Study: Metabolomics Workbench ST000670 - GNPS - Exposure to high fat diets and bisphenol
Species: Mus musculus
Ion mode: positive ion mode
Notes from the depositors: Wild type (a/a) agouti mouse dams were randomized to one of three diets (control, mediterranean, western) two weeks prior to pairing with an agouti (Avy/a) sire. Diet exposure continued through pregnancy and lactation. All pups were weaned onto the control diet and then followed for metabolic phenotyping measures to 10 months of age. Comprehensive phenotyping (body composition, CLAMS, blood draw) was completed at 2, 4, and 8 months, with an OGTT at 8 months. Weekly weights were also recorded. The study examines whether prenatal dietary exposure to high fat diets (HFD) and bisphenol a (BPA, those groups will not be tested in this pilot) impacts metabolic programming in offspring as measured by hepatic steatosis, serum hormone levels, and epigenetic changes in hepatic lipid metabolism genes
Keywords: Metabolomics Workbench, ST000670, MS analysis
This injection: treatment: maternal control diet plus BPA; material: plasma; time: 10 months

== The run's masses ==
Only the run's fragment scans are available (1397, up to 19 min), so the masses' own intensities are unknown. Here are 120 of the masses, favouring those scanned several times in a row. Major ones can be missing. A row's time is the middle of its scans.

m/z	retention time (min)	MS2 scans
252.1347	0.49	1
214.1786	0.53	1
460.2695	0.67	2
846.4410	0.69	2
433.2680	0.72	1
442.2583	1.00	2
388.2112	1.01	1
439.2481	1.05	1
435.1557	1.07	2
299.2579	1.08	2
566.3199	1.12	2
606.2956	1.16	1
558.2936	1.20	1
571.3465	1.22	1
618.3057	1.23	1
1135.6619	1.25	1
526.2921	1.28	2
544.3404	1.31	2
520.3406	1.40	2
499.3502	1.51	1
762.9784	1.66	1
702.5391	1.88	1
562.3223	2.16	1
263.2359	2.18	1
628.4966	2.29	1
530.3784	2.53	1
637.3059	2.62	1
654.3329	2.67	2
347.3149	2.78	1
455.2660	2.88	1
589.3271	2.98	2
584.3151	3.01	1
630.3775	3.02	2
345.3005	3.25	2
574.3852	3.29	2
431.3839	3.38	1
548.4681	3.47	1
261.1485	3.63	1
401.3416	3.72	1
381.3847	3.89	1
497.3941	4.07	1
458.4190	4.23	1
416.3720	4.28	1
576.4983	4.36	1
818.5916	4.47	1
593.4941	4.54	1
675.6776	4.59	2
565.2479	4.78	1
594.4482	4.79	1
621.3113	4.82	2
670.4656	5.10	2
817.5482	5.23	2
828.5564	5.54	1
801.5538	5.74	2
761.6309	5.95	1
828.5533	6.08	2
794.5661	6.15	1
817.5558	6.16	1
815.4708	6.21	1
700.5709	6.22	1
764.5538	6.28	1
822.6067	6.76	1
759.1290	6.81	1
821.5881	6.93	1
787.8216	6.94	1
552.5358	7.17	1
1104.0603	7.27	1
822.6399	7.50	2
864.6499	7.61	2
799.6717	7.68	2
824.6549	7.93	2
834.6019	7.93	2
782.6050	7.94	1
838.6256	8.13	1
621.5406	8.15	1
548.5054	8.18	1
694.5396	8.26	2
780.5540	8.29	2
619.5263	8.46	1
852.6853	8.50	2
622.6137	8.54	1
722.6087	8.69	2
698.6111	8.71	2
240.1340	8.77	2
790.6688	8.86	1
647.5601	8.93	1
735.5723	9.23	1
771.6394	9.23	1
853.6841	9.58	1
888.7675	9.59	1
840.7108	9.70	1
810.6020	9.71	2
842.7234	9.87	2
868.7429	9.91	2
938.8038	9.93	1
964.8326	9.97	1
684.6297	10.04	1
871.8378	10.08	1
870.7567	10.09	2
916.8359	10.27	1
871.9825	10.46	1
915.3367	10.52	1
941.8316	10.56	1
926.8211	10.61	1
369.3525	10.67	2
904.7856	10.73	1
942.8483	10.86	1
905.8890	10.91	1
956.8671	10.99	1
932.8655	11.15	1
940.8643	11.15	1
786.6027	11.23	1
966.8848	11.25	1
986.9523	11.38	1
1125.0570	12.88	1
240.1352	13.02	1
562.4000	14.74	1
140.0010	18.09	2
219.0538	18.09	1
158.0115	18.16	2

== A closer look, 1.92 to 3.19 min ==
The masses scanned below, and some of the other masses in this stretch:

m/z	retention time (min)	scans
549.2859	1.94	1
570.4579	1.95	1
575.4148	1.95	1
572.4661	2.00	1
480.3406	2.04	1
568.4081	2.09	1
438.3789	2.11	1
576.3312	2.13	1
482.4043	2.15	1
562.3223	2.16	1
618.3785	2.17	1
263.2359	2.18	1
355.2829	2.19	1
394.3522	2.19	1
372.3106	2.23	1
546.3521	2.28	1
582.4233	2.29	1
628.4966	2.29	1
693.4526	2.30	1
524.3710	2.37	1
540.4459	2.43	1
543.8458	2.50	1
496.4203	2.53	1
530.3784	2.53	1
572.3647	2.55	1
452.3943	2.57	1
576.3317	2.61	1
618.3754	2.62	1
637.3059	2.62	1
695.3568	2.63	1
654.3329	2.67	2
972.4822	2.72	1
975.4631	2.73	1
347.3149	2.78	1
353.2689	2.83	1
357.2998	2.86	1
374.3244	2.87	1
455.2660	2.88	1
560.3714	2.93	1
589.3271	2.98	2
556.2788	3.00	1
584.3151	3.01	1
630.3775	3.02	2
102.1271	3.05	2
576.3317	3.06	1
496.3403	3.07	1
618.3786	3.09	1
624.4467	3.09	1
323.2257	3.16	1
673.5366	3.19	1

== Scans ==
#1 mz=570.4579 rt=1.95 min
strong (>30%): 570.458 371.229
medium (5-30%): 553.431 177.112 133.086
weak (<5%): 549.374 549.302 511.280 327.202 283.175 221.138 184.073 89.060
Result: Ion C29H64NO9+, likely [M+NH4]+ of C29H60O9; structure open. Class: Organooxygen compounds.
Candidates for C29H60O9 [M+NH4]+, with the chance of each: CCCCCCCCCCCC(C)OCCOCCOCCOCCOCCOCCOCCOCCO (23%); CCCCCCCCCCCCCOCCOCCOCCOCCOCCOCCOCCOCCO (6%); CCCCCCC(CCCCCC)OCCOCCOCCOCCOCCOCCOCCOCCO (in silico) (3%); not listed (68%)
Annotated peaks: 89.060 = C4H9O2+; 133.086 = C6H13O3+; 177.112 = C8H17O4+; 327.202 = C14H31O8+; 371.229 = C16H35O9+; 553.431 = C29H61O9+ (loss of NH3); 570.458 = precursor

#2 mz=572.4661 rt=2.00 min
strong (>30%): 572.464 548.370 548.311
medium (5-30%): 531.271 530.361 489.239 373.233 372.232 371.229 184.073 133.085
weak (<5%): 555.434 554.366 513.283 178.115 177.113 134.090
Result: Best ion formula, uncertain: C29H64NO9+. The selected precursor is its M+2 isotope peak.

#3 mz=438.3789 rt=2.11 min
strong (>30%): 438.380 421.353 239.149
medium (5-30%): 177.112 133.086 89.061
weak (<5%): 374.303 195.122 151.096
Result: Ion C23H52NO6+, likely [M+NH4]+ of C23H48O6; structure open.
Candidates for C23H48O6 [M+NH4]+, with the chance of each: 2-[2-[2-[2-(2-tridecoxyethoxy)ethoxy]ethoxy]ethoxy]ethanol, CCCCCCCCCCCCCOCCOCCOCCOCCOCCO (20%); CCCCCCCCCCCC(C)OCCOCCOCCOCCOCCO (in silico) (8%); CC(C)CC(C)CCCC(C)CCOCCOCCOCCOCCOCCO (3%); not listed (69%)
Annotated peaks: 239.149 = C10H23O6+; 421.353 = C23H49O6+ (loss of NH3); 438.380 = precursor

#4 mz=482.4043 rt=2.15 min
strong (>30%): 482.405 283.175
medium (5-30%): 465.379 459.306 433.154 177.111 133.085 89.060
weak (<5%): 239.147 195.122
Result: Ion C25H56NO7+, likely [M+NH4]+ of C25H52O7; structure open.
Candidates for C25H52O7 [M+NH4]+, with the chance of each: CCCCCCCCCCCCCOCCOCCOCCOCCOCCOCCO (22%); CCCCCCCCCCCC(C)OCCOCCOCCOCCOCCOCCO (in silico) (10%); not listed (68%)
Annotated peaks: 283.175 = C12H27O7+; 465.379 = C25H53O7+ (loss of NH3); 482.405 = precursor

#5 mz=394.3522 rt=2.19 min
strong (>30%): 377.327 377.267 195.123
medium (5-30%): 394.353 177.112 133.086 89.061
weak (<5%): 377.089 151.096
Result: Ion C21H48NO5+, likely [M+NH4]+ of C21H44O5; structure open.
Annotated peaks: 195.123 = C8H19O5+; 377.327 = C21H45O5+ (loss of NH3); 394.353 = precursor

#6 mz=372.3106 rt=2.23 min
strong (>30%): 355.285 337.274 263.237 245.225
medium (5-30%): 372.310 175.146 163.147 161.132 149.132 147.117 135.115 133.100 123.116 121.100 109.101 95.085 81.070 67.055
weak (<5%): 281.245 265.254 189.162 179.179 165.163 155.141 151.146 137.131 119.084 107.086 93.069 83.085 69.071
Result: [M+NH4]+ of MG 18:2, C21H38O4.
Annotated peaks: 67.055 = C5H7+; 81.070 = C6H9+; 95.085 = C7H11+; 109.101 = C8H13+; 121.100 = C9H13+; 123.116 = C9H15+; 133.100 = C10H13+; 147.117 = C11H15+; 149.132 = C11H17+; 161.132 = C12H17+; 163.147 = C12H19+; 165.163 = C12H21+; 179.179 = C13H23+; 245.225 = C18H29+; 263.237 = C18H31O+; 337.274 = C21H37O3+ (loss of H2O + NH3); 355.285 = C21H39O4+ (loss of NH3); 372.310 = precursor

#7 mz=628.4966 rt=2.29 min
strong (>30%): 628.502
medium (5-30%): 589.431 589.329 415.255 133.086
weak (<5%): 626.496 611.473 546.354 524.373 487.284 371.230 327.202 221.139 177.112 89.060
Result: Tentatively CCCCCCCCCCCCCCOCCOCCOCCOCCOCCOCCOCCOCCOCCO or a related isomer (C32H66O10, [M+NH4]+). Class: Organooxygen compounds.
Candidates for C32H66O10 [M+NH4]+, with the chance of each: CCCCCCCCCCCCCCOCCOCCOCCOCCOCCOCCOCCOCCOCCO (36%); CCCCCCCCCCCCC(C)OCCOCCOCCOCCOCCOCCOCCOCCOCCO (in silico) (4%); not listed (60%)
Annotated peaks: 89.060 = C4H9O2+; 133.086 = C6H13O3+; 177.112 = C8H17O4+; 221.139 = C10H21O5+; 371.230 = C16H35O9+; 415.255 = C18H39O10+; 611.473 = C32H67O10+ (loss of NH3)

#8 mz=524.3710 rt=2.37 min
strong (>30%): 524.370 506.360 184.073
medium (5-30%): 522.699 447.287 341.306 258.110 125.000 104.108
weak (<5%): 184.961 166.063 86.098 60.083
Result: [M+H]+ of LPC 18:0, C26H54NO7P (rule-based lipid annotation).
Annotated peaks: 86.098 = C5H12N+; 104.108 = C5H14NO+; 125.000 = C2H6O4P+; 184.073 = C5H15NO4P+; 258.110 = C8H21NO6P+; 341.306 = C21H41O3+; 447.287 = C23H44O6P+; 506.360 = C26H53NO6P+ (loss of H2O); 524.370 = precursor

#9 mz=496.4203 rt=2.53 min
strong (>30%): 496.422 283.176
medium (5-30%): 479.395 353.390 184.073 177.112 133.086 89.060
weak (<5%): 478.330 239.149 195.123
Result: Ion C26H58NO7+, likely [M+NH4]+ of C26H54O7; structure open. Class: Organooxygen compounds.
Annotated peaks: 283.176 = C12H27O7+; 479.395 = C26H55O7+ (loss of NH3); 496.422 = precursor

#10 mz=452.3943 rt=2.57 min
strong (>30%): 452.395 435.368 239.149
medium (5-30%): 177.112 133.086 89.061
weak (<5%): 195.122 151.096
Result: Ion C24H54NO6+, likely [M+NH4]+ of C24H50O6; structure open.
Candidates for C24H50O6 [M+NH4]+, with the chance of each: CCCCCCCCCCCCCCOCCOCCOCCOCCOCCO (43%); CCCCCCCCCCCCC(C)OCCOCCOCCOCCOCCO (in silico) (5%); not listed (52%)
Annotated peaks: 239.149 = C10H23O6+; 435.368 = C24H51O6+ (loss of NH3); 452.395 = precursor

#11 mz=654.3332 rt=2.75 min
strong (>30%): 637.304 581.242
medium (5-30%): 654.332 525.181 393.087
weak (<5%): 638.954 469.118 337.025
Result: [M+NH4]+ of C33H50O8P2; best candidate, uncertain: CC(C)(C)c1ccc(OP2(=O)OCC3(CO2)COP(=O)(Oc2ccc(C(C)(C)C)cc2C(C)(C)C)OC3)c(C(C)(C)C)c1.
Candidates for C33H50O8P2 [M+NH4]+, with the chance of each: CC(C)(C)c1ccc(OP2(=O)OCC3(CO2)COP(=O)(Oc2ccc(C(C)(C)C)cc2C(C)(C)C)OC3)c(C(C)(C)C)c1 (63%); not listed (37%)
Annotated peaks: 393.087 = C15H23O8P2+; 525.181 = C25H35O8P2+; 581.242 = C29H43O8P2+ (loss of C4H11N); 637.304 = C33H51O8P2+ (loss of NH3); 654.332 = precursor

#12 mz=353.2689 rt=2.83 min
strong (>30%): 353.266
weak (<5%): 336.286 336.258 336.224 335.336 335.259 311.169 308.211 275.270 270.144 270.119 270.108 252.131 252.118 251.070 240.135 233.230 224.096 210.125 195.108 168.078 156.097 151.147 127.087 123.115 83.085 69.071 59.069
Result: Precursor loses H2O to 335.259, C2H7N to 308.211. By mass alone: 83.085 C6H11+, 69.071 C5H9+. No formula scored well. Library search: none.

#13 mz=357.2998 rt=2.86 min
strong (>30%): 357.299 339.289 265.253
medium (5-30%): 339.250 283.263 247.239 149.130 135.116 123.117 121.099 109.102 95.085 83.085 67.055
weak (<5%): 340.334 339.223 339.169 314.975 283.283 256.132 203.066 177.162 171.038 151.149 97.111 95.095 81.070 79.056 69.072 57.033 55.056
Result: [M+H]+ of C21H40O4. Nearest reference: MG 18:1; the fit is partial.
Annotated peaks: 81.070 = C6H9+; 83.085 = C6H11+; 95.085 = C7H11+; 109.102 = C8H13+; 123.117 = C9H15+; 135.116 = C10H15+; 151.149 = C11H19+; 265.253 = C18H33O+ (loss of C3H8O3); 283.263 = C18H35O2+ (loss of C3H6O2); 339.289 = C21H39O3+ (loss of H2O); 357.299 = precursor

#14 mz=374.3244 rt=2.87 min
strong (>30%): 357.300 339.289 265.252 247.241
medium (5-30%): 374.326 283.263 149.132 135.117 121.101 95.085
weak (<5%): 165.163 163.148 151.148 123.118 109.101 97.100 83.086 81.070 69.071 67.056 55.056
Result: Appears at about the same time as scan 13, and the two masses fit one molecule, C21H40O4, as [M+H]+ there and [M+NH4]+ here. [M+NH4]+ of MG 18:1, C21H40O4.
Annotated peaks: 69.071 = C5H9+; 95.085 = C7H11+; 121.101 = C9H13+; 135.117 = C10H15+; 149.132 = C11H17+; 247.241 = C18H31+; 265.252 = C18H33O+; 283.263 = C18H35O2+ (loss of C3H9NO2); 339.289 = C21H39O3+ (loss of H2O + NH3); 357.300 = C21H41O4+ (loss of NH3); 374.326 = precursor

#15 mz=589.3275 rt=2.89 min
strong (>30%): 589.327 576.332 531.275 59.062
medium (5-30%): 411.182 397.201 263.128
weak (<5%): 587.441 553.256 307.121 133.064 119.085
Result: Best ion formula, uncertain: C35H45N2O6+. Another ion of the same compound would help confirm this.
Annotated peaks: 119.085 = C9H11+; 263.128 = C15H19O4+; 397.201 = C24H29O5+; 411.182 = C24H27O6+; 531.275 = C33H39O6+ (loss of C2H6N2); 589.327 = precursor

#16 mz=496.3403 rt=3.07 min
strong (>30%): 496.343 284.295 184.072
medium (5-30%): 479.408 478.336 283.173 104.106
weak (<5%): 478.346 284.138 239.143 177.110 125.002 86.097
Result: Lipid: LPC 16:0 (C24H50NO7P, [M+H]+).
Annotated peaks: 86.097 = C5H12N+; 104.106 = C5H14NO+; 239.143 = C17H19O+; 284.295 = C18H38NO+; 496.343 = precursor

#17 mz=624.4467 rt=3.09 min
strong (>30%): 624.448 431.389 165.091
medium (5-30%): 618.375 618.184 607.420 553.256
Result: Ion C35H62NO8+, likely [M+NH4]+ of C35H58O8; structure open.
Candidates for C35H58O8 [M+NH4]+, with the chance of each: Cc1c(C)c2c(c(C)c1OC1OC(C(=O)O)C(O)C(O)C1O)CCC(C)(CCCC(C)CCCC(C)CCCC(C)C)O2 (in silico) (23%); not listed (77%)
Annotated peaks: 165.091 = C10H13O2+; 431.389 = C29H51O2+; 607.420 = C35H59O8+ (loss of NH3); 624.448 = precursor

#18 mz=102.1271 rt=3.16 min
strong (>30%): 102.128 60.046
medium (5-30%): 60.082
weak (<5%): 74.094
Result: Best ion formula, uncertain: C6H16N+. Some main peaks are unassigned, so the spectrum may be mixed.

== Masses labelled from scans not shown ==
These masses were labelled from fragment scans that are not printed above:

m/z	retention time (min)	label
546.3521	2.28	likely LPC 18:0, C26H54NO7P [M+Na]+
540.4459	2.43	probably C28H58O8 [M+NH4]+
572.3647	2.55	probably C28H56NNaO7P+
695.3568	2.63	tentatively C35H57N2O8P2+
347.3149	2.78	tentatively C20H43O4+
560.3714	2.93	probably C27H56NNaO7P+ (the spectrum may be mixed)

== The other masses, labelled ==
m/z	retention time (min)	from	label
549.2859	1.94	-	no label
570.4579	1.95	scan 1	probably C29H60O9 [M+NH4]+, in a PEG-type series, so probably a contaminant
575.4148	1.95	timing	probably [M+Na]+ of the molecule that gives 570.4579 (C29H60O9), in a PEG-type series, so probably a contaminant
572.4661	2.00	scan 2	perhaps an isotope peak of C29H64NO9+
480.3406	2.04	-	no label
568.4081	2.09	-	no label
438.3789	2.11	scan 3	probably C23H48O6 [M+NH4]+, in a PEG-type series, so probably a contaminant
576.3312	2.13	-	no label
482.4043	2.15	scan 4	probably C25H52O7 [M+NH4]+, in a PEG-type series, so probably a contaminant
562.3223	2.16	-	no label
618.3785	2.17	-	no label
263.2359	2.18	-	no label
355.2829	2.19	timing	probably [M+H]+ of the molecule that gives 372.3106 (MG 18:2)
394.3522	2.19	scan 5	probably C21H44O5 [M+NH4]+, in a PEG-type series, so probably a contaminant
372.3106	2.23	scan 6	MG 18:2, C21H38O4 [M+NH4]+
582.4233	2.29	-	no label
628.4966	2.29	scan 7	tentatively CCCCCCCCCCCCCCOCCOCCOCCOCCOCCOCCOCCOCCOCCO or an isomer, C32H66O10 [M+NH4]+, usually a lab contaminant
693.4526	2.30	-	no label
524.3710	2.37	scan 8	LPC 18:0, C26H54NO7P [M+H]+
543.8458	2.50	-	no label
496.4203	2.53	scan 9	probably C26H54O7 [M+NH4]+
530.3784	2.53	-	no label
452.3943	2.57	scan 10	probably C24H50O6 [M+NH4]+
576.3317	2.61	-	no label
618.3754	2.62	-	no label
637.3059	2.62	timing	probably [M+H]+ of the molecule that gives 654.3329 (C33H50O8P2), usually a lab contaminant
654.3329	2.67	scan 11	tentatively CC(C)(C)c1ccc(OP2(=O)OCC3(CO2)COP(=O)(Oc2ccc(C(C)(C)C)cc2C(C)(C)C)OC3)c(C(C)(C)C)c1, C33H50O8P2 [M+NH4]+, usually a lab contaminant
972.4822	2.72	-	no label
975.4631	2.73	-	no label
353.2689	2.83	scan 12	no label
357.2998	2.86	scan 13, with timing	probably [M+H]+ of the molecule that gives 374.3244 (MG 18:1)
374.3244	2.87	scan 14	MG 18:1, C21H40O4 [M+NH4]+
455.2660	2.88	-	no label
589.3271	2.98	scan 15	tentatively C35H45N2O6+
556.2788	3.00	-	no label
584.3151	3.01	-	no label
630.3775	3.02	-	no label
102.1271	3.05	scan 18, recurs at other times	tentatively C6H16N+ (the spectrum may be mixed) (perhaps background, or a peak's tail)
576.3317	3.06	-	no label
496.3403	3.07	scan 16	LPC 16:0, C24H50NO7P [M+H]+
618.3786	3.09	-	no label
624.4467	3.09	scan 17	probably C35H58O8 [M+NH4]+
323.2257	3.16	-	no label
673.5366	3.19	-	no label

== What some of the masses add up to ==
- At 1.95 min, 2 masses probably come from one molecule, C29H60O9, in a PEG-type series, so probably a contaminant: 570.4579 [M+NH4]+ and 575.4148 [M+Na]+.
- At 2.23 min, 2 masses probably come from one molecule, MG 18:2 (C21H38O4): 372.3106 [M+NH4]+ and 355.2829 [M+H]+.
- At 2.67 min, 2 masses probably come from one molecule, tentatively CC(C)(C)c1ccc(OP2(=O)OCC3(CO2)COP(=O)(Oc2ccc(C(C)(C)C)cc2C(C)(C)C)OC3)c(C(C)(C)C)c1 (C33H50O8P2), usually a lab contaminant: 654.3329 [M+NH4]+ and 637.3059 [M+H]+.
- At 2.87 min, 2 masses probably come from one molecule, MG 18:1 (C21H40O4): 374.3244 [M+NH4]+ and 357.2998 [M+H]+.